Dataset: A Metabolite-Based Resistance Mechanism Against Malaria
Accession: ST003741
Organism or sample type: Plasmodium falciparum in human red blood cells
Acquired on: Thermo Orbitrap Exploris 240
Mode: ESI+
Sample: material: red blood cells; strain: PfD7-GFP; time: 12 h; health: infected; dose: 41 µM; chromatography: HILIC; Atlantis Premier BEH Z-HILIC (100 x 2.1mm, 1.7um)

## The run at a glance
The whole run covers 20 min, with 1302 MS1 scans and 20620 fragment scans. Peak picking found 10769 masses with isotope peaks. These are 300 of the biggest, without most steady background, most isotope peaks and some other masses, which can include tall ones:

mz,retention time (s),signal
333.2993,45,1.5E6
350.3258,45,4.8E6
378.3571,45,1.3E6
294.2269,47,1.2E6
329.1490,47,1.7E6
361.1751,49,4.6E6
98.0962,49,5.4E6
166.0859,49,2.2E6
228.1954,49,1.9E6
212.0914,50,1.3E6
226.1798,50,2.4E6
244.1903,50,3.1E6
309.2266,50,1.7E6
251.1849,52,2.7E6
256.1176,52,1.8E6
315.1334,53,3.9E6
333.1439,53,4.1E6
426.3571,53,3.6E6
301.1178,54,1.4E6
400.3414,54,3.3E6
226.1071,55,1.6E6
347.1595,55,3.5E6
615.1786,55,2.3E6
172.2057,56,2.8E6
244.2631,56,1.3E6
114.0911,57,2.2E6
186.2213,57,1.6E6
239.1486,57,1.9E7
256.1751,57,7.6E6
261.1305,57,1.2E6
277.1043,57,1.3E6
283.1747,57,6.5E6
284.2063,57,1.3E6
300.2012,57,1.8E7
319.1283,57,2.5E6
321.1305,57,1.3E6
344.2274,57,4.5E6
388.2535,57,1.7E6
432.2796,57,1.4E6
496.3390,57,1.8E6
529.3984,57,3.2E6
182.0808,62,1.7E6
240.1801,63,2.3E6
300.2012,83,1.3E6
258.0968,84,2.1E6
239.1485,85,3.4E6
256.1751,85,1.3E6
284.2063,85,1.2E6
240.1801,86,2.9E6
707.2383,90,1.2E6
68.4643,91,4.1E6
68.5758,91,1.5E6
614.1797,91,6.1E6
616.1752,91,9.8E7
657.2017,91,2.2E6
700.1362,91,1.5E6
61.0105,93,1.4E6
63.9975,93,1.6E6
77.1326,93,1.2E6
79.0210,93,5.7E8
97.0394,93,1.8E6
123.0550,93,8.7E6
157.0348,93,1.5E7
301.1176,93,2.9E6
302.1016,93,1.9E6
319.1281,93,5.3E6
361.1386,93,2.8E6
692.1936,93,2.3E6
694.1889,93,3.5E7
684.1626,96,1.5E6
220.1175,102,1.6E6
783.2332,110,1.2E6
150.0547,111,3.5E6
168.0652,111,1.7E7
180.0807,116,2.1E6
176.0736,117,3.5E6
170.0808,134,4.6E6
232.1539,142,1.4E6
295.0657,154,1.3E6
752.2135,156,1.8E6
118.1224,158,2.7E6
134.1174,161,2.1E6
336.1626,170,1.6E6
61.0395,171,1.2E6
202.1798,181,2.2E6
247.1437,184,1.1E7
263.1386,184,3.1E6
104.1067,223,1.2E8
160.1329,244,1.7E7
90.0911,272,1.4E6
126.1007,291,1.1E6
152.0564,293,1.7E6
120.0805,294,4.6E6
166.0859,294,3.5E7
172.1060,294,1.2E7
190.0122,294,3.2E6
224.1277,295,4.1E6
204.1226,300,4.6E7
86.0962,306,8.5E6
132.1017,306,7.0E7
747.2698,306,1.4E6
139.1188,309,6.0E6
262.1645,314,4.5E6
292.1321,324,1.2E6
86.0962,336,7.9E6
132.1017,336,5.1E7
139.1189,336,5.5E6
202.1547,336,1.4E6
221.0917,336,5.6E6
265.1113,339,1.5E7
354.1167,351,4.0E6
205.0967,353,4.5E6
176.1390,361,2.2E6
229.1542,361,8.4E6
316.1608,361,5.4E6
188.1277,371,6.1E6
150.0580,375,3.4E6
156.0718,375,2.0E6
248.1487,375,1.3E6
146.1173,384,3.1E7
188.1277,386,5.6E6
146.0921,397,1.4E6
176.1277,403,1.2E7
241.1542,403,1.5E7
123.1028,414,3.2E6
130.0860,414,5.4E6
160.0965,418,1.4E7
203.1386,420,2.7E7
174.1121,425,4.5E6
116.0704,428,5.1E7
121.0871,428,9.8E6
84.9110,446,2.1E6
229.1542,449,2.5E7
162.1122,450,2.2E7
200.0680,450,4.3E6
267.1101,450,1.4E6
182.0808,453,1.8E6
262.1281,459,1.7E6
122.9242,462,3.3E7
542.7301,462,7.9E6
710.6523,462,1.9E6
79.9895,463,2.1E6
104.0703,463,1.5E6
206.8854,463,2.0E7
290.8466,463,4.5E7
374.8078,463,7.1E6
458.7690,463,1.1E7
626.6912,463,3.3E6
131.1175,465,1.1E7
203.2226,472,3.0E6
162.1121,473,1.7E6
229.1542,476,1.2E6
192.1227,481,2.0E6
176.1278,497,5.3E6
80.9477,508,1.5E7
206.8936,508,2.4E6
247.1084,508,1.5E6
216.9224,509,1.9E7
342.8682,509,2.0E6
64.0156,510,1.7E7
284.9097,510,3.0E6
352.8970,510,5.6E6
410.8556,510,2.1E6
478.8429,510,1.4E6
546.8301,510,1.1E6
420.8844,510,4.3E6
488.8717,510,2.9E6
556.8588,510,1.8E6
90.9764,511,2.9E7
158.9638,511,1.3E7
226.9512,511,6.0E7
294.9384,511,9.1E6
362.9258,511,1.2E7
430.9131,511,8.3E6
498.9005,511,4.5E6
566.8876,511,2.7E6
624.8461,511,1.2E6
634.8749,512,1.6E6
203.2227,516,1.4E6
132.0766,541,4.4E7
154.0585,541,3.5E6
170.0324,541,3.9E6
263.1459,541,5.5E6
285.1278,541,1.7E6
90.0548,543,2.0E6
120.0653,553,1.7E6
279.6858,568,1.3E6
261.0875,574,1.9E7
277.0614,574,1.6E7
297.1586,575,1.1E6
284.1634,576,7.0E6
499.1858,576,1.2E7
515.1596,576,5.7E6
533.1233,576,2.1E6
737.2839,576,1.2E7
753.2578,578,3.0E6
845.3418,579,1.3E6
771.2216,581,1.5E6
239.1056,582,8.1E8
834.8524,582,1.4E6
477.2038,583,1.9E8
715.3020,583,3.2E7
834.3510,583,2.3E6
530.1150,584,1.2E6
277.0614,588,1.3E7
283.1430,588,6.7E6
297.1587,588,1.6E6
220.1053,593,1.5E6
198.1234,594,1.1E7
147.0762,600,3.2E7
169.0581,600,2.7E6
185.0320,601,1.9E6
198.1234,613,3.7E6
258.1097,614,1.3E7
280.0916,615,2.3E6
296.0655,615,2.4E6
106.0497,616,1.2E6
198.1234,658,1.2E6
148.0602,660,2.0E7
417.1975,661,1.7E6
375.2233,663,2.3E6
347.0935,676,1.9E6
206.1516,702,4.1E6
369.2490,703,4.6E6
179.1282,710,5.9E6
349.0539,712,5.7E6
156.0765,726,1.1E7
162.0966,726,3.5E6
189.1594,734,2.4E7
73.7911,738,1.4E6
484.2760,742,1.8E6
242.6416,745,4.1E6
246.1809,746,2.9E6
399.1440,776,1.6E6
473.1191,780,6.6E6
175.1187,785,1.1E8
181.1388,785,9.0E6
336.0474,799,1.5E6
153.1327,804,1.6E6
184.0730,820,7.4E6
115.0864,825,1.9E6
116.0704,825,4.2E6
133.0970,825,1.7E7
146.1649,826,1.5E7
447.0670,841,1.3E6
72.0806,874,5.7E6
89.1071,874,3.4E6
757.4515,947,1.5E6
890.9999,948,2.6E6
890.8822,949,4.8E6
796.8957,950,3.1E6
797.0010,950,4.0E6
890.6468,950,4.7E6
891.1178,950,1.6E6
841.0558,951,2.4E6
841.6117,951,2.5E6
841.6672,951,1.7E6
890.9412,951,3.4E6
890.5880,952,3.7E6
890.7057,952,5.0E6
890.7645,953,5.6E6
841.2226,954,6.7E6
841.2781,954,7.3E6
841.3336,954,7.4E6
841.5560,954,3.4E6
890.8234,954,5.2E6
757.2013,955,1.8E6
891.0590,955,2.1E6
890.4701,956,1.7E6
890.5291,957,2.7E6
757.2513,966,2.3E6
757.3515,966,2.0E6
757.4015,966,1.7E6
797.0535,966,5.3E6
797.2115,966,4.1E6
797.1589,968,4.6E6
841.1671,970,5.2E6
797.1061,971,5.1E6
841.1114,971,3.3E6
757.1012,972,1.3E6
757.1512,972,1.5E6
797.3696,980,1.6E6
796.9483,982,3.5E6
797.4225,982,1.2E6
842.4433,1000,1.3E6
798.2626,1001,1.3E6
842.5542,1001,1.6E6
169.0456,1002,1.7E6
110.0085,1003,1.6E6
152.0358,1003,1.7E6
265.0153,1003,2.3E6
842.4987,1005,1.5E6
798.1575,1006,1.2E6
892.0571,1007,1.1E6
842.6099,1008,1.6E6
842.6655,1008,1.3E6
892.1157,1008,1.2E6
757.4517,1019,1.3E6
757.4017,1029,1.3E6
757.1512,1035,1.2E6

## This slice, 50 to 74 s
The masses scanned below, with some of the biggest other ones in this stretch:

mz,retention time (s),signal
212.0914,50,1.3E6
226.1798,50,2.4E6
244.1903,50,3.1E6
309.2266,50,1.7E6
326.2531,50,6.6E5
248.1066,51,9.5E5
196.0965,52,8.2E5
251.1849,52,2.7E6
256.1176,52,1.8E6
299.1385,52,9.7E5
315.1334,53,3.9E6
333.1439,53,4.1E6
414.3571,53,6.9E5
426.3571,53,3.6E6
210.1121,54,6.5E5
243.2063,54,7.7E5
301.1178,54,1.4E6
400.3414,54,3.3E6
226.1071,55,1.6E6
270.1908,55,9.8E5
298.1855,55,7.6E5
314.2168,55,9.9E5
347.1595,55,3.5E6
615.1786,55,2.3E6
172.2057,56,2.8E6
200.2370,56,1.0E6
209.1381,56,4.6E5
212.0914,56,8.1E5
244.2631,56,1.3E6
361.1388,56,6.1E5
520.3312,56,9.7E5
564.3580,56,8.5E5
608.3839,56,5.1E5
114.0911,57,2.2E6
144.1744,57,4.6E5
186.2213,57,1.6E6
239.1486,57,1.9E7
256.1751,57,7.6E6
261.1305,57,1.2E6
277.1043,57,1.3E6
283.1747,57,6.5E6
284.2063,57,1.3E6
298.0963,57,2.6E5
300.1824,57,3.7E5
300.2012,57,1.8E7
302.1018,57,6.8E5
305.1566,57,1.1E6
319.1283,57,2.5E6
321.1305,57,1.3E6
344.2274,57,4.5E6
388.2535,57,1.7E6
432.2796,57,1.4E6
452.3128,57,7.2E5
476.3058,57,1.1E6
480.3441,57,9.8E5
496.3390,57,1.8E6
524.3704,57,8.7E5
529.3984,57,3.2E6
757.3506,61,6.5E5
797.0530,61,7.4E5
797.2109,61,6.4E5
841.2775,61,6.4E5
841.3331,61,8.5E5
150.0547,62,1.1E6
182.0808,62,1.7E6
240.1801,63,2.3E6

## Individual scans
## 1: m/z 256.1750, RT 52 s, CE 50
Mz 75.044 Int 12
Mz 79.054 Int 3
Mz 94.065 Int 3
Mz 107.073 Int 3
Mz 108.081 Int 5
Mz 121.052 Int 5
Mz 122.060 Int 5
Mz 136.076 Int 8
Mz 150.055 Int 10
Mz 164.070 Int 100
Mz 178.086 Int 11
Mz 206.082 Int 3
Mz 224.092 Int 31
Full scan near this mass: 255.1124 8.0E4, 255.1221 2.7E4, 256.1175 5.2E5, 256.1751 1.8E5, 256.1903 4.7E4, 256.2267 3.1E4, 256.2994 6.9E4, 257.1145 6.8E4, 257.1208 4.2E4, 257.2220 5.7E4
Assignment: Ion formula C10H26NO6+; adduct and structure open. A better scan would help confirm this. Some main peaks are unassigned, so the spectrum may be mixed. The spectrum may be mixed.

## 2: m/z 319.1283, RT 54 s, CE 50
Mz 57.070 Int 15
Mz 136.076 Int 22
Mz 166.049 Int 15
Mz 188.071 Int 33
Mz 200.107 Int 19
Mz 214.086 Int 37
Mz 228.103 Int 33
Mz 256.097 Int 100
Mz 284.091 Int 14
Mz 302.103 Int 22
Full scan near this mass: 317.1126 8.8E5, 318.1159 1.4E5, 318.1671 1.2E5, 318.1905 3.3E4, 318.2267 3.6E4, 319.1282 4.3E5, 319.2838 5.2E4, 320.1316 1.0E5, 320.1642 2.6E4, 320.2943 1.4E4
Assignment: Ion formula C16H19N2O5+; adduct and structure open. Estimated probability 1.00.
Annotated peaks: 284.091: C16H14NO4+ (H2O + NH3 lost); 256.097: C15H14NO3+ (CH5NO2 lost); 228.103: C14H14NO2+ (C2H5NO3 lost); 214.086: C13H12NO2+; 200.107: C13H14NO+; 188.071: C11H10NO2+; 136.076: C8H10NO+; 57.070: C4H9+

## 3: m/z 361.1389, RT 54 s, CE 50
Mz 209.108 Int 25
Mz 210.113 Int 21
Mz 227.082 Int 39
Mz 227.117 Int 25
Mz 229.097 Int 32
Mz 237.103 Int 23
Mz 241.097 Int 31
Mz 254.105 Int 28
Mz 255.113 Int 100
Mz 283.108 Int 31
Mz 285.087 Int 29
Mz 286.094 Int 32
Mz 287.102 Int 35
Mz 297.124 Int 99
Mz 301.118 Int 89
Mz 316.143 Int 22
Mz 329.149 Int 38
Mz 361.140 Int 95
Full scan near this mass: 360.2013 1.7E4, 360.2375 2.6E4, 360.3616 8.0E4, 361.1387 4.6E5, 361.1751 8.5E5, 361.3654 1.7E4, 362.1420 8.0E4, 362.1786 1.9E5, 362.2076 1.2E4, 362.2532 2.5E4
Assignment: Tentative composition C18H21N2O6+. Estimated probability 0.79. The spectrum may be mixed.
Annotated peaks: 361.140: precursor; 301.118: C16H17N2O4+ (C2H4O2 lost); 297.124: C17H17N2O3+ (CH2O2 + H2O lost); 287.102: C15H15N2O4+ (C3H6O2 lost); 286.094: C15H14N2O4+•; 285.087: C15H13N2O4+ (C3H8O2 lost); 283.108: C16H15N2O3+ (C2H6O3 lost); 255.113: C15H15N2O2+; 254.105: C15H14N2O2+•; 241.097: C14H13N2O2+; 237.103: C15H13N2O+; 229.097: C13H13N2O2+; 227.117: C14H15N2O+; 227.082: C13H11N2O2+; 210.113: C11H16NO3+; 209.108: C14H13N2+

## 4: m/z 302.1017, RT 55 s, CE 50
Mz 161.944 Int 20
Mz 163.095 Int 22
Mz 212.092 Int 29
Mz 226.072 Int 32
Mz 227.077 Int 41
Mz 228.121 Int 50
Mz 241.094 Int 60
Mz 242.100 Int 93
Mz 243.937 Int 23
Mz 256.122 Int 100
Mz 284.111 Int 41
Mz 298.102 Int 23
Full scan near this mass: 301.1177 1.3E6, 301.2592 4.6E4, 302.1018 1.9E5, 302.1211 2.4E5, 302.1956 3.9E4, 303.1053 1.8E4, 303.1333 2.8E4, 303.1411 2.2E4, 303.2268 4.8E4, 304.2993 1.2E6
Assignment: Ion formula C16H16NO5+; adduct and structure open. Another ion of the same compound would help confirm this. The spectrum may be mixed.

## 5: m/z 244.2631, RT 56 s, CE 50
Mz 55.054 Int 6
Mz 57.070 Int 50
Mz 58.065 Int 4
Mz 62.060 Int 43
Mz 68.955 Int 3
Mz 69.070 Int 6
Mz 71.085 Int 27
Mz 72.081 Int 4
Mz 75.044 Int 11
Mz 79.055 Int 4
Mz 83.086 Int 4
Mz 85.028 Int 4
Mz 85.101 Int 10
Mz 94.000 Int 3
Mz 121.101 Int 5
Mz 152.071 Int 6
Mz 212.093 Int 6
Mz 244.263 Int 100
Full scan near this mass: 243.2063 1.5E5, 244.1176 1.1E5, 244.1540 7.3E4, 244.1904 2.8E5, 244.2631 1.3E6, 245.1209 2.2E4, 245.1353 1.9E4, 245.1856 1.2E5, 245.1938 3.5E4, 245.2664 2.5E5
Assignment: Ion C15H34NO+, likely [M+H]+ of C15H33NO; structure open. Estimated probability 0.95.
Chance of each structure for C15H33NO [M+H]+: 15% 2-(tridecan-2-ylamino)ethanol, CCCCCCCCCCCC(C)NCCO; 85% not listed
Annotated peaks: 244.263: precursor; 85.101: C6H13+; 83.086: C6H11+; 72.081: C4H10N+; 71.085: C5H11+; 69.070: C5H9+; 62.060: C2H8NO+; 58.065: C3H8N+; 57.070: C4H9+; 55.054: C4H7+

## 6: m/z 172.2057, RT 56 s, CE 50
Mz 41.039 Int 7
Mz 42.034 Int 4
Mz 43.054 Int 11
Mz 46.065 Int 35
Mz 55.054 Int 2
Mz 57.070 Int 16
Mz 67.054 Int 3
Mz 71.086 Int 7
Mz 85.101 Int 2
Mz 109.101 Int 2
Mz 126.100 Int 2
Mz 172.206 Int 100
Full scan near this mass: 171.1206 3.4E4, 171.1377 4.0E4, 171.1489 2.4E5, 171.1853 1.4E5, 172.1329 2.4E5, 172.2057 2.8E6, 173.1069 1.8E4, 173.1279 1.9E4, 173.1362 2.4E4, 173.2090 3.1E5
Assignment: Ion C11H26N+, likely [M+H]+ of C11H25N; structure open. Estimated probability 0.95. Class: Organonitrogen compounds.
Chance of each structure for C11H25N [M+H]+: 46% N,N-dimethylnonan-1-amine, CCCCCCCCCN(C)C; 54% not listed
Annotated peaks: 172.206: precursor; 85.101: C6H13+ (C5H13N lost); 71.086: C5H11+; 57.070: C4H9+; 55.054: C4H7+; 46.065: C2H8N+; 43.054: C3H7+; 41.039: C3H5+

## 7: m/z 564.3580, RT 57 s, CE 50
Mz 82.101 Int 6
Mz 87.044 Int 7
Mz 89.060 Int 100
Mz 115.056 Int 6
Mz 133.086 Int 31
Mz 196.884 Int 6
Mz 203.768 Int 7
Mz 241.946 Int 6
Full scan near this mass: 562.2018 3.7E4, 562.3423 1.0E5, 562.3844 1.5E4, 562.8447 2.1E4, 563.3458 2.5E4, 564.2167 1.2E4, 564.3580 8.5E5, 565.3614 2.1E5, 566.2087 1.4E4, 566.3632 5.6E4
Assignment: C24H50O13, seen as [M+NH4]+; assigned to dodecaethylene glycol, OCCOCCOCCOCCOCCOCCOCCOCCOCCOCCOCCOCCO. Estimated probability 0.93. Class: Organooxygen compounds.
Chance of each structure for C24H50O13 [M+NH4]+: 93% dodecaethylene glycol, OCCOCCOCCOCCOCCOCCOCCOCCOCCOCCOCCOCCO; 7% not listed
Annotated peaks: 133.086: C6H13O3+ (piece *CCOCCOCCO); 89.060: C4H9O2+ (piece *CCOCCO); 87.044: C4H7O2+

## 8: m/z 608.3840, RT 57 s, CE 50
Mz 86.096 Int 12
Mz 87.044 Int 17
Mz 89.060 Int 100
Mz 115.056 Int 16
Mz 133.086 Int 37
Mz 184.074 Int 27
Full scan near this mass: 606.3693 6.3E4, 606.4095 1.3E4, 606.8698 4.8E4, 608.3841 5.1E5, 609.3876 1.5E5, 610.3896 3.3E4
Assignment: C26H54O14, seen as [M+NH4]+; assigned to HO-PEG13-OH, OCCOCCOCCOCCOCCOCCOCCOCCOCCOCCOCCOCCOCCO. Estimated probability 0.93. Class: Organooxygen compounds.
Chance of each structure for C26H54O14 [M+NH4]+: 93% HO-PEG13-OH, OCCOCCOCCOCCOCCOCCOCCOCCOCCOCCOCCOCCOCCO; 7% not listed
Annotated peaks: 133.086: C6H13O3+ (piece *CCOCCOCCO); 89.060: C4H9O2+ (piece *CCOCCO); 87.044: C4H7O2+

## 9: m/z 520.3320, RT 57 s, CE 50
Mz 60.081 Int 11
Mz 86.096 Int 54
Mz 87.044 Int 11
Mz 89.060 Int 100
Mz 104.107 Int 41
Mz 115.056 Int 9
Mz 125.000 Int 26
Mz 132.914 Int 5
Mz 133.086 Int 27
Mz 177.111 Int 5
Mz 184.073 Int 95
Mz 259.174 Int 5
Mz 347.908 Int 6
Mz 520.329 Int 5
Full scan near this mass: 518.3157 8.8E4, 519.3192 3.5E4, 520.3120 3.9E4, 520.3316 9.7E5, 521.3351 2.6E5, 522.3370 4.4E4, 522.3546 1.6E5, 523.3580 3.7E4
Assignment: Small ions: 133.086 C6H13O3+, 104.107 C5H14NO+, 89.060 C4H9O2+, 87.044 C4H7O2+, 86.096 C5H12N+, 60.081 C3H10N+. Possible markers: 133.086 (polyethylene glycol unit), 104.107 (choline), 89.060 (polyethylene glycol unit).

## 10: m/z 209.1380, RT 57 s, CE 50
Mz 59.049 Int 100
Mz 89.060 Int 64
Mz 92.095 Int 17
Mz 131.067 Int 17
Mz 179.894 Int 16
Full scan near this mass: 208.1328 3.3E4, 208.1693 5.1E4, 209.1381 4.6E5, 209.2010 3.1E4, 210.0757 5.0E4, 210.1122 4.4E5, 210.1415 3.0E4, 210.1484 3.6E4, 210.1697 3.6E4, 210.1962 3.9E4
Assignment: Likely COCCOCCOCCOCCO (C9H20O5, [M+H]+). Estimated probability 0.80. Class: Organooxygen compounds.
Chance of each structure for C9H20O5 [M+H]+: 80% COCCOCCOCCOCCO; 20% not listed
Annotated peaks: 89.060: C4H9O2+; 59.049: C3H7O+

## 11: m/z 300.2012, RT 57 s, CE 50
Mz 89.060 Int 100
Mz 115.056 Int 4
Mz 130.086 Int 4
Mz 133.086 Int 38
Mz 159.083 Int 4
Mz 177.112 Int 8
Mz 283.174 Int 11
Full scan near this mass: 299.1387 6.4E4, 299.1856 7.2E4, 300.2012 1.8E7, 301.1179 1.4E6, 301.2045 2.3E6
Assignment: C12H26O7, seen as [M+NH4]+; assigned to Hexaethylene glycol, OCCOCCOCCOCCOCCOCCO. Estimated probability 0.93. Class: Organooxygen compounds.
Chance of each structure for C12H26O7 [M+NH4]+: 93% Hexaethylene glycol, OCCOCCOCCOCCOCCOCCO; 7% not listed
Annotated peaks: 133.086: C6H13O3+ (piece *CCOCCOCCO); 89.060: C4H9O2+ (piece *CCOCCO)

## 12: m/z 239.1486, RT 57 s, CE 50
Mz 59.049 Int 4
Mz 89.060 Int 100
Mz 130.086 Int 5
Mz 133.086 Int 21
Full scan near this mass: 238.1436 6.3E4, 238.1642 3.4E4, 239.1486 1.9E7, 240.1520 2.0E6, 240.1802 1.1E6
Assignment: Appears at about the same time as scan 1, and the two masses fit one molecule, C10H22O6, as [M+NH4]+ there and [M+H]+ here. So this ion is probably C10H23O6+.
Annotated peaks: 133.086: C6H13O3+; 89.060: C4H9O2+

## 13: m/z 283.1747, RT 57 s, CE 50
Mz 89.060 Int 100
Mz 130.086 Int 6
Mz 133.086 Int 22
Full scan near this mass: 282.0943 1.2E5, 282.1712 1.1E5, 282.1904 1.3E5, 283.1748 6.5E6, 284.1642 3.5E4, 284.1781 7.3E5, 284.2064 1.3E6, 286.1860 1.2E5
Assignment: Elutes with scan 11, and together they fit one molecule, C12H26O7, as [M+NH4]+ there and [M+H]+ here. Likely Hexaethylene glycol, OCCOCCOCCOCCOCCOCCO (C12H26O7, [M+H]+). Estimated probability 0.82. Class: Organooxygen compounds.
Chance of each structure for C12H26O7 [M+H]+: 82% Hexaethylene glycol, OCCOCCOCCOCCOCCOCCO; 18% not listed
Annotated peaks: 133.086: C6H13O3+ (piece *CCOCCOCCO); 89.060: C4H9O2+ (piece *CCOCCO)

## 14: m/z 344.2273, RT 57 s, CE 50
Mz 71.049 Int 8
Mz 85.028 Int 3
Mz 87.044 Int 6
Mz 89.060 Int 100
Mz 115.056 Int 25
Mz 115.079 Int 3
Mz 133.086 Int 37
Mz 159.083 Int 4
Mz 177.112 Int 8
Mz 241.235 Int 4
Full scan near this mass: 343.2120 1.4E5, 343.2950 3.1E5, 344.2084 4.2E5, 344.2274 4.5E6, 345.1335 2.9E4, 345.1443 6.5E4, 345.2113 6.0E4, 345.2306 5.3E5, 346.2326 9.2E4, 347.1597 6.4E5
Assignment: C14H30O8, seen as [M+NH4]+; assigned to heptaethylene glycol, OCCOCCOCCOCCOCCOCCOCCO. Estimated probability 0.91. Class: Organooxygen compounds.
Chance of each structure for C14H30O8 [M+NH4]+: 91% heptaethylene glycol, OCCOCCOCCOCCOCCOCCOCCO; 9% not listed
Annotated peaks: 177.112: C8H17O4+ (piece *CCOCCOCCOCCO); 133.086: C6H13O3+ (piece *CCOCCOCCO); 89.060: C4H9O2+ (piece *CCOCCO); 87.044: C4H7O2+; 71.049: C4H7O+

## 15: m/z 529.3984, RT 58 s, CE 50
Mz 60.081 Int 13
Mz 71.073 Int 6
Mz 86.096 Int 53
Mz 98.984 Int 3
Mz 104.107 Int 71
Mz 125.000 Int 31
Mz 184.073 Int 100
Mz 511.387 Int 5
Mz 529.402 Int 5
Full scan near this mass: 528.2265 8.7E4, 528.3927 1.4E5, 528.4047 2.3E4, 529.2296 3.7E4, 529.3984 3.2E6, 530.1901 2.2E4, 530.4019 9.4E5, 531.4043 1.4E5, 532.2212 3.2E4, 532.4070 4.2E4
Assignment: Tentative formulas, best first: C32H53N2O4+ 0.76. If C32H53N2O4+: peaks explained: 104.107 C5H14NO+, 86.096 C5H12N+, 60.081 C3H10N+.

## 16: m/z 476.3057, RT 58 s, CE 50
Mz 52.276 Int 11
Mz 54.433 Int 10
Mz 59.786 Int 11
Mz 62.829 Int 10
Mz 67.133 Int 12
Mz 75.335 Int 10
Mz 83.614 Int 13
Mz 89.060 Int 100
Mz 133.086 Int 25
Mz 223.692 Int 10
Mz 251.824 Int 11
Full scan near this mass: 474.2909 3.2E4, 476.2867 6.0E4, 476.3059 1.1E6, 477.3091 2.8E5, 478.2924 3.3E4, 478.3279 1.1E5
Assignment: Likely decaethylene glycol, OCCOCCOCCOCCOCCOCCOCCOCCOCCOCCO (C20H42O11, [M+NH4]+). Estimated probability 0.83.
Chance of each structure for C20H42O11 [M+NH4]+: 83% decaethylene glycol, OCCOCCOCCOCCOCCOCCOCCOCCOCCOCCO; 17% not listed
Annotated peaks: 133.086: C6H13O3+ (piece *CCOCCOCCO); 89.060: C4H9O2+ (piece *CCOCCO)

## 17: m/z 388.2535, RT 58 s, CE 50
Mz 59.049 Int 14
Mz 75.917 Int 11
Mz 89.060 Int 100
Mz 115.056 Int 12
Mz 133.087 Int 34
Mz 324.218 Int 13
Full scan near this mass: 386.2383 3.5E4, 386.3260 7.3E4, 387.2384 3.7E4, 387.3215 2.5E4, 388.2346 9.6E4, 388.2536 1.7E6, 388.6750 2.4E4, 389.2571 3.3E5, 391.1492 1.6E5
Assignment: Likely Octaethylene glycol, OCCOCCOCCOCCOCCOCCOCCOCCO (C16H34O9, [M+NH4]+). Estimated probability 0.85.
Chance of each structure for C16H34O9 [M+NH4]+: 85% Octaethylene glycol, OCCOCCOCCOCCOCCOCCOCCOCCO; 15% not listed
Annotated peaks: 133.087: C6H13O3+ (piece *CCOCCOCCO); 89.060: C4H9O2+ (piece *CCOCCO); 59.049: C3H7O+

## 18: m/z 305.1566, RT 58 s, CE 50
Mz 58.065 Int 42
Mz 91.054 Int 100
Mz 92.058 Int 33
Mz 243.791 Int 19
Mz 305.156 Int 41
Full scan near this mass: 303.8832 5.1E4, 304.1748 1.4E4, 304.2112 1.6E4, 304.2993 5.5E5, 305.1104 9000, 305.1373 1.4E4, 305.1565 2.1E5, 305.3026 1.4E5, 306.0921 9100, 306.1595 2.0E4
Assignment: Elutes with scan 11, and the two masses fit one molecule, C12H26O7, as [M+NH4]+ there and [M+Na]+ here. Likely Hexaethylene glycol, OCCOCCOCCOCCOCCOCCO (C12H26O7, [M+Na]+). Estimated probability 0.83. Class: Organooxygen compounds. Another ion of the same compound would help confirm this.
Annotated peaks: 305.156: precursor; 91.054: C7H7+

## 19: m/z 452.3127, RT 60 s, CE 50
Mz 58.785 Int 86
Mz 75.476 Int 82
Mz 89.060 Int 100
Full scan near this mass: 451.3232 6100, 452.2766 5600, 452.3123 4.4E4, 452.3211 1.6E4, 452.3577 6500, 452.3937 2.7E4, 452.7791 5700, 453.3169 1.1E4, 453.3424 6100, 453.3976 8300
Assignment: Tentative composition C22H47NO6P+. A better scan would help confirm this. Some main peaks are unassigned, so the spectrum may be mixed. The spectrum may be mixed.

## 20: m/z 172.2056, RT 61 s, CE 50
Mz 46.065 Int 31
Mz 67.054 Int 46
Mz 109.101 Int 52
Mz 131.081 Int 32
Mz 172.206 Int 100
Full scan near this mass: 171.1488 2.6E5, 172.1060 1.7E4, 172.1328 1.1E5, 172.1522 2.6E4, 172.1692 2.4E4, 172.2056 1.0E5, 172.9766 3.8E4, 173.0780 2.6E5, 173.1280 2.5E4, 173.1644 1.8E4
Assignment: Ion C11H26N+, likely [M+H]+ of C11H25N; structure open. The spectrum may be mixed.

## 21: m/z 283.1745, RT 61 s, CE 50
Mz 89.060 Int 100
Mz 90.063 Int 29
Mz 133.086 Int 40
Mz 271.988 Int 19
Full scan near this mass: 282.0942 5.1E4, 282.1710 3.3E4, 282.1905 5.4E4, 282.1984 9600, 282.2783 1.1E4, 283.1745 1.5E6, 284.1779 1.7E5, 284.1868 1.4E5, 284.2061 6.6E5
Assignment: Elutes with scan 11, and the two masses fit one molecule, C12H26O7, as [M+NH4]+ there and [M+H]+ here. Tentatively Hexaethylene glycol, OCCOCCOCCOCCOCCOCCO (C12H26O7, [M+H]+). Estimated probability 0.63. Class: Organooxygen compounds.
Chance of each structure for C12H26O7 [M+H]+: 63% Hexaethylene glycol, OCCOCCOCCOCCOCCOCCO; 37% not listed
Annotated peaks: 133.086: C6H13O3+; 89.060: C4H9O2+

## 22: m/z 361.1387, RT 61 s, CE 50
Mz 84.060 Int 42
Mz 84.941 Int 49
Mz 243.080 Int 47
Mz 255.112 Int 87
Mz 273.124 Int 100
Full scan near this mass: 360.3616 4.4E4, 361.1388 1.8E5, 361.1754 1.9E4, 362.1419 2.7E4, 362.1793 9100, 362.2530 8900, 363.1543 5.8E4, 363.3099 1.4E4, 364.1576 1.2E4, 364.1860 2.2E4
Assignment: Tentative composition C18H21N2O6+. A better scan would help confirm this. Estimated probability 0.70.
Annotated peaks: 273.124: C15H17N2O3+ (C3H4O3 lost); 255.112: C15H15N2O2+

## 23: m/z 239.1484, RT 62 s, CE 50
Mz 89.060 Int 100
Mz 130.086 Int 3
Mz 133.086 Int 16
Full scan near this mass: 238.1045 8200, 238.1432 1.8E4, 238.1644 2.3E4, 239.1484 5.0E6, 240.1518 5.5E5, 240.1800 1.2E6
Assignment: Appears at about the same time as scan 1, and the two masses fit one molecule, C10H22O6, as [M+NH4]+ there and [M+H]+ here. Likely pentaethylene glycol, OCCOCCOCCOCCOCCO (C10H22O6, [M+H]+). Estimated probability 0.89. Class: Organooxygen compounds.
Chance of each structure for C10H22O6 [M+H]+: 89% pentaethylene glycol, OCCOCCOCCOCCOCCO; 11% not listed
Annotated peaks: 133.086: C6H13O3+ (piece *CCOCCOCCO); 89.060: C4H9O2+ (piece *CCOCCO)

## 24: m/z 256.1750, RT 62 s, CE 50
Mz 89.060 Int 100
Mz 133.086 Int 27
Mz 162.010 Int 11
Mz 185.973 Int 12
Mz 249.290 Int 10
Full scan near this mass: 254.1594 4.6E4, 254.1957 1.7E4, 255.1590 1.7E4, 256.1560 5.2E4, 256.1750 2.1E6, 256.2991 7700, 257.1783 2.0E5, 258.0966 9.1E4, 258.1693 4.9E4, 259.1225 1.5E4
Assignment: Appears at about the same time as scan 23, and the two masses fit one molecule, C10H22O6, as [M+H]+ there and [M+NH4]+ here. Tentatively pentaethylene glycol, OCCOCCOCCOCCOCCO (C10H22O6, [M+NH4]+). Estimated probability 0.52.
Chance of each structure for C10H22O6 [M+NH4]+: 52% pentaethylene glycol, OCCOCCOCCOCCOCCO; 48% not listed
Annotated peaks: 133.086: C6H13O3+; 89.060: C4H9O2+

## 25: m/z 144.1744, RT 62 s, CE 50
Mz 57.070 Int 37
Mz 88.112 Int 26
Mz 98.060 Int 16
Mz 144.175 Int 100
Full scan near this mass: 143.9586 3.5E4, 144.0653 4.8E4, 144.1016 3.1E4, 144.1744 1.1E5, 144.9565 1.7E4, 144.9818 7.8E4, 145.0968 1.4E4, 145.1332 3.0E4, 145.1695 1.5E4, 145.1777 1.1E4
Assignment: Ion C9H22N+, likely [M+H]+ of C9H21N; structure open. Estimated probability 0.86. Class: Organonitrogen compounds. The spectrum may be mixed.
Chance of each structure for C9H21N [M+H]+: 5% N,2-dimethyl-N-(2-methylpropyl)propan-1-amine, CC(C)CN(C)CC(C)C; 5% N-butyl-N-methylbutan-1-amine, CCCCN(C)CCCC; 90% not listed
Annotated peaks: 144.175: precursor; 88.112: C5H14N+ (C4H8 lost); 57.070: C4H9+ (C5H13N lost)

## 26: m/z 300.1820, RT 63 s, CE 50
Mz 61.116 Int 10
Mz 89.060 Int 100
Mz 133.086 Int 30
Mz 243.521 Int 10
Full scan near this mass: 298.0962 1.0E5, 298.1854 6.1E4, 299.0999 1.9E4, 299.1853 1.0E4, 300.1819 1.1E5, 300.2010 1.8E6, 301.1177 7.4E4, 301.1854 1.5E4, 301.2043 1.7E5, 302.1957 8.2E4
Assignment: Ion C12H28NO7+, likely [M+NH4]+ of C12H24O7; structure open. The selected precursor is its M+2 isotope peak. Estimated probability 0.76. The spectrum may be mixed.

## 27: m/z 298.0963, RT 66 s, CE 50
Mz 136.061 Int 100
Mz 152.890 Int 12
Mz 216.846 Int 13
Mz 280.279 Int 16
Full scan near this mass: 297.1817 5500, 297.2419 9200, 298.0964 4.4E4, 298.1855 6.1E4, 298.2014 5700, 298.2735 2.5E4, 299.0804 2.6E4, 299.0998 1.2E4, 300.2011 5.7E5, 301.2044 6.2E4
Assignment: Tentatively 5'-methylthioadenosine, CSCC1OC(n2cnc3c(N)ncnc32)C(O)C1O or a related isomer (C11H15N5O3S, [M+H]+). Estimated probability 0.53. The spectrum may be mixed.
Chance of each structure for C11H15N5O3S [M+H]+: 28% 5'-methylthioadenosine, CSCC1OC(n2cnc3c(N)ncnc32)C(O)C1O; 72% not listed
Annotated peaks: 136.061: C5H6N5+

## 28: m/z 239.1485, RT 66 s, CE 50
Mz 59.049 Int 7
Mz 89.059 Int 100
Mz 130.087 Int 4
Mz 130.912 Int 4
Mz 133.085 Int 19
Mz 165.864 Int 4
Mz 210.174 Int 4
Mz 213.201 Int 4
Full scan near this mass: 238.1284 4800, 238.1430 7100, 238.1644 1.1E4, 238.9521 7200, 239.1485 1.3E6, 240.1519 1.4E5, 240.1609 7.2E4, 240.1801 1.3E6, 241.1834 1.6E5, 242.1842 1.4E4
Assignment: This mass peaks at the same time as that of scan 1, and together they fit one molecule, C10H22O6, as [M+NH4]+ there and [M+H]+ here. Likely pentaethylene glycol, OCCOCCOCCOCCOCCO (C10H22O6, [M+H]+). Estimated probability 0.87. Class: Organooxygen compounds.
Chance of each structure for C10H22O6 [M+H]+: 87% pentaethylene glycol, OCCOCCOCCOCCOCCO; 13% not listed
Annotated peaks: 133.085: C6H13O3+ (piece *CCOCCOCCO); 89.059: C4H9O2+ (piece *CCOCCO); 59.049: C3H7O+

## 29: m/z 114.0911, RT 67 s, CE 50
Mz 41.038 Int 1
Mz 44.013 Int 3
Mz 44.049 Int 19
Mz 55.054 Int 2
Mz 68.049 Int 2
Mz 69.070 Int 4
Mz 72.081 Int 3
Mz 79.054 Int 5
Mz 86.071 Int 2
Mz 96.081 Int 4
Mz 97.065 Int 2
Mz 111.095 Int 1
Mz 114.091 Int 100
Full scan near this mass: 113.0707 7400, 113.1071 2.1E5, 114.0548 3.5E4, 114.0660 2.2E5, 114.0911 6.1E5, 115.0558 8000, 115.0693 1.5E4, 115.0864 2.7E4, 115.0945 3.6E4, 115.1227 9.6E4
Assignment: Likely Caprolactam, OC1=NCCCCC1 (C6H11NO, [M+H]+). Estimated probability 0.79. Class: Lactams.
Chance of each structure for C6H11NO [M+H]+: 79% Caprolactam, OC1=NCCCCC1; 9% Cyclohexanone oxime, ON=C1CCCCC1; 12% not listed
Annotated peaks: 114.091: precursor; 97.065: C6H9O+ (NH3 lost); 96.081: C6H10N+ (H2O lost); 79.054: C6H7+ (H2O + NH3 lost); 72.081: C4H10N+ (C2H2O lost); 69.070: C5H9+ (CH3NO lost); 68.049: C4H6N+ (C2H6O lost); 55.054: C4H7+ (C2H5NO lost); 44.049: C2H6N+ (C4H6O lost); 44.013: CH2NO+ (C5H10 lost); 41.038: C3H5+ (C3H7NO lost)

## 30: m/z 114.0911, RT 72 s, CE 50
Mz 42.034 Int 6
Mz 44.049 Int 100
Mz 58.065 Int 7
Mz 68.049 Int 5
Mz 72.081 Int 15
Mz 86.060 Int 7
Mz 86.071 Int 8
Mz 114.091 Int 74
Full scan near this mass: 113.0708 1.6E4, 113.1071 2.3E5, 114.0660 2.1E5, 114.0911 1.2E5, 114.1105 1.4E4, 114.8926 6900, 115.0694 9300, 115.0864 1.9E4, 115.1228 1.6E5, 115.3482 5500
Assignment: Ion formula C6H12NO+; adduct and structure open. Estimated probability 0.97.
Annotated peaks: 114.091: precursor; 86.060: C4H8NO+ (C2H4 lost); 72.081: C4H10N+ (C2H2O lost); 68.049: C4H6N+ (C2H6O lost); 58.065: C3H8N+ (C3H4O lost); 44.049: C2H6N+ (C4H6O lost); 42.034: C2H4N+ (C4H8O lost)

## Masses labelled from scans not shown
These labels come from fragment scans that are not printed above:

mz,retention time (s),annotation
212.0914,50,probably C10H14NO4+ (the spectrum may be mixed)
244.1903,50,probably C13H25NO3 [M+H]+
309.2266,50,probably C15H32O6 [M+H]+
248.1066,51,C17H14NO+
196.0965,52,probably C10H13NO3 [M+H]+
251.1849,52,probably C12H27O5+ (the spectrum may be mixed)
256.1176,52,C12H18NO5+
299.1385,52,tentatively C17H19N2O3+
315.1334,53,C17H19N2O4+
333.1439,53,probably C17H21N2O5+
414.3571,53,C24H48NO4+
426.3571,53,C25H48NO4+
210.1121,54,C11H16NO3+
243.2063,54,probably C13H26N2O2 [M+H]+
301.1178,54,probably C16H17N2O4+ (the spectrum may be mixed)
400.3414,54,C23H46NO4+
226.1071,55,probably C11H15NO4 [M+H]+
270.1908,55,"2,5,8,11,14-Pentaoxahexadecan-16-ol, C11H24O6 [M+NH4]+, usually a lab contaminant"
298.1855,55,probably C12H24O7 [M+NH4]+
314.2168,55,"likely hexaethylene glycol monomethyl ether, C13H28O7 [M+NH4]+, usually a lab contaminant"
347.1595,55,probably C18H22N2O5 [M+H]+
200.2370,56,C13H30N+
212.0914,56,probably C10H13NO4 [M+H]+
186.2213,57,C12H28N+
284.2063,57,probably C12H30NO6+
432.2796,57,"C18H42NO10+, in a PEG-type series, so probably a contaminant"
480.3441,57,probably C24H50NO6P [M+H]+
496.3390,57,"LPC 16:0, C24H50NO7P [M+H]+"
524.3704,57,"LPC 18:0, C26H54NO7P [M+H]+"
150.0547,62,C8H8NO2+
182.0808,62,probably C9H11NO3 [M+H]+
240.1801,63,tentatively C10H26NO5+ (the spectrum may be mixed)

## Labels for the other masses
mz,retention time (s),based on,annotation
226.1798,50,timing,probably [M+H-H2O]+ of the molecule that gives 244.1903 (C13H25NO3)
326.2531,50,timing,probably [M+NH4]+ of the molecule that gives 309.2266 (C15H32O6)
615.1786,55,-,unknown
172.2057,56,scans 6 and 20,probably C11H25N [M+H]+
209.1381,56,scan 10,"likely COCCOCCOCCOCCO, C9H20O5 [M+H]+, usually a lab contaminant"
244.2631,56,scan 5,probably C15H33NO [M+H]+
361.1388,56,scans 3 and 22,tentatively C18H21N2O6+ (the spectrum may be mixed)
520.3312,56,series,"likely an ethoxylated polymer, one of a series 44.026 Da apart in neutral mass"
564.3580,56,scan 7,"dodecaethylene glycol, C24H50O13 [M+NH4]+, usually a lab contaminant"
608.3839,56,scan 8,"HO-PEG13-OH, C26H54O14 [M+NH4]+, usually a lab contaminant"
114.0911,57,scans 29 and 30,"likely Caprolactam, C6H11NO [M+H]+, usually a lab contaminant"
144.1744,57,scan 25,probably C9H21N [M+H]+ (the spectrum may be mixed)
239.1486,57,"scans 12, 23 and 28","likely pentaethylene glycol, C10H22O6 [M+H]+, usually a lab contaminant"
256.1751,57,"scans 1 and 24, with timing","probably [M+NH4]+ of the molecule that gives 239.1486 (likely pentaethylene glycol), usually a lab contaminant"
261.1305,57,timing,"probably [M+Na]+ of the molecule that gives 239.1486 (likely pentaethylene glycol), usually a lab contaminant"
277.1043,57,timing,"probably [M+K]+ of the molecule that gives 239.1486 (likely pentaethylene glycol), usually a lab contaminant"
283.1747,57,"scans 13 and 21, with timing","probably [M+H]+ of the molecule that gives 300.2012 (Hexaethylene glycol), usually a lab contaminant"
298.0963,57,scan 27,"tentatively 5'-methylthioadenosine or an isomer, C11H15N5O3S [M+H]+ (the spectrum may be mixed)"
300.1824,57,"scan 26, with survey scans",probably an isotope peak of 298.1855
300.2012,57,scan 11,"Hexaethylene glycol, C12H26O7 [M+NH4]+, usually a lab contaminant"
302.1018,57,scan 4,probably C16H16NO5+ (the spectrum may be mixed)
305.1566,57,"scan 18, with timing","probably [M+Na]+ of the molecule that gives 300.2012 (Hexaethylene glycol), usually a lab contaminant"
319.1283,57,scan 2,C16H19N2O5+
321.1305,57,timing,"probably [M+K]+ of the molecule that gives 300.2012 (Hexaethylene glycol), usually a lab contaminant"
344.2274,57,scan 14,"heptaethylene glycol, C14H30O8 [M+NH4]+, usually a lab contaminant"
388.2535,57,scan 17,"likely Octaethylene glycol, C16H34O9 [M+NH4]+, usually a lab contaminant"
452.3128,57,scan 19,tentatively C22H47NO6P+ (the spectrum may be mixed)
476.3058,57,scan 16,"likely decaethylene glycol, C20H42O11 [M+NH4]+, usually a lab contaminant"
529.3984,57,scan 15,unknown
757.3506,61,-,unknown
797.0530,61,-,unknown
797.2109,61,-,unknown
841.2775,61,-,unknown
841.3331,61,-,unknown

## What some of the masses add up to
- At 50 s, 2 masses probably come from one molecule, C13H25NO3: 244.1903 [M+H]+ and 226.1798 [M+H-H2O]+.
- At 50 s, 2 masses probably come from one molecule, C15H32O6: 309.2266 [M+H]+ and 326.2531 [M+NH4]+.
- At 57 s, 4 masses probably come from one molecule, likely pentaethylene glycol (C10H22O6), usually a lab contaminant: 239.1486 [M+H]+, 261.1305 [M+Na]+, 256.1751 [M+NH4]+ and 277.1043 [M+K]+.
- At 57 s, 4 masses probably come from one molecule, Hexaethylene glycol (C12H26O7), usually a lab contaminant: 300.2012 [M+NH4]+, 283.1747 [M+H]+, 305.1566 [M+Na]+ and 321.1305 [M+K]+.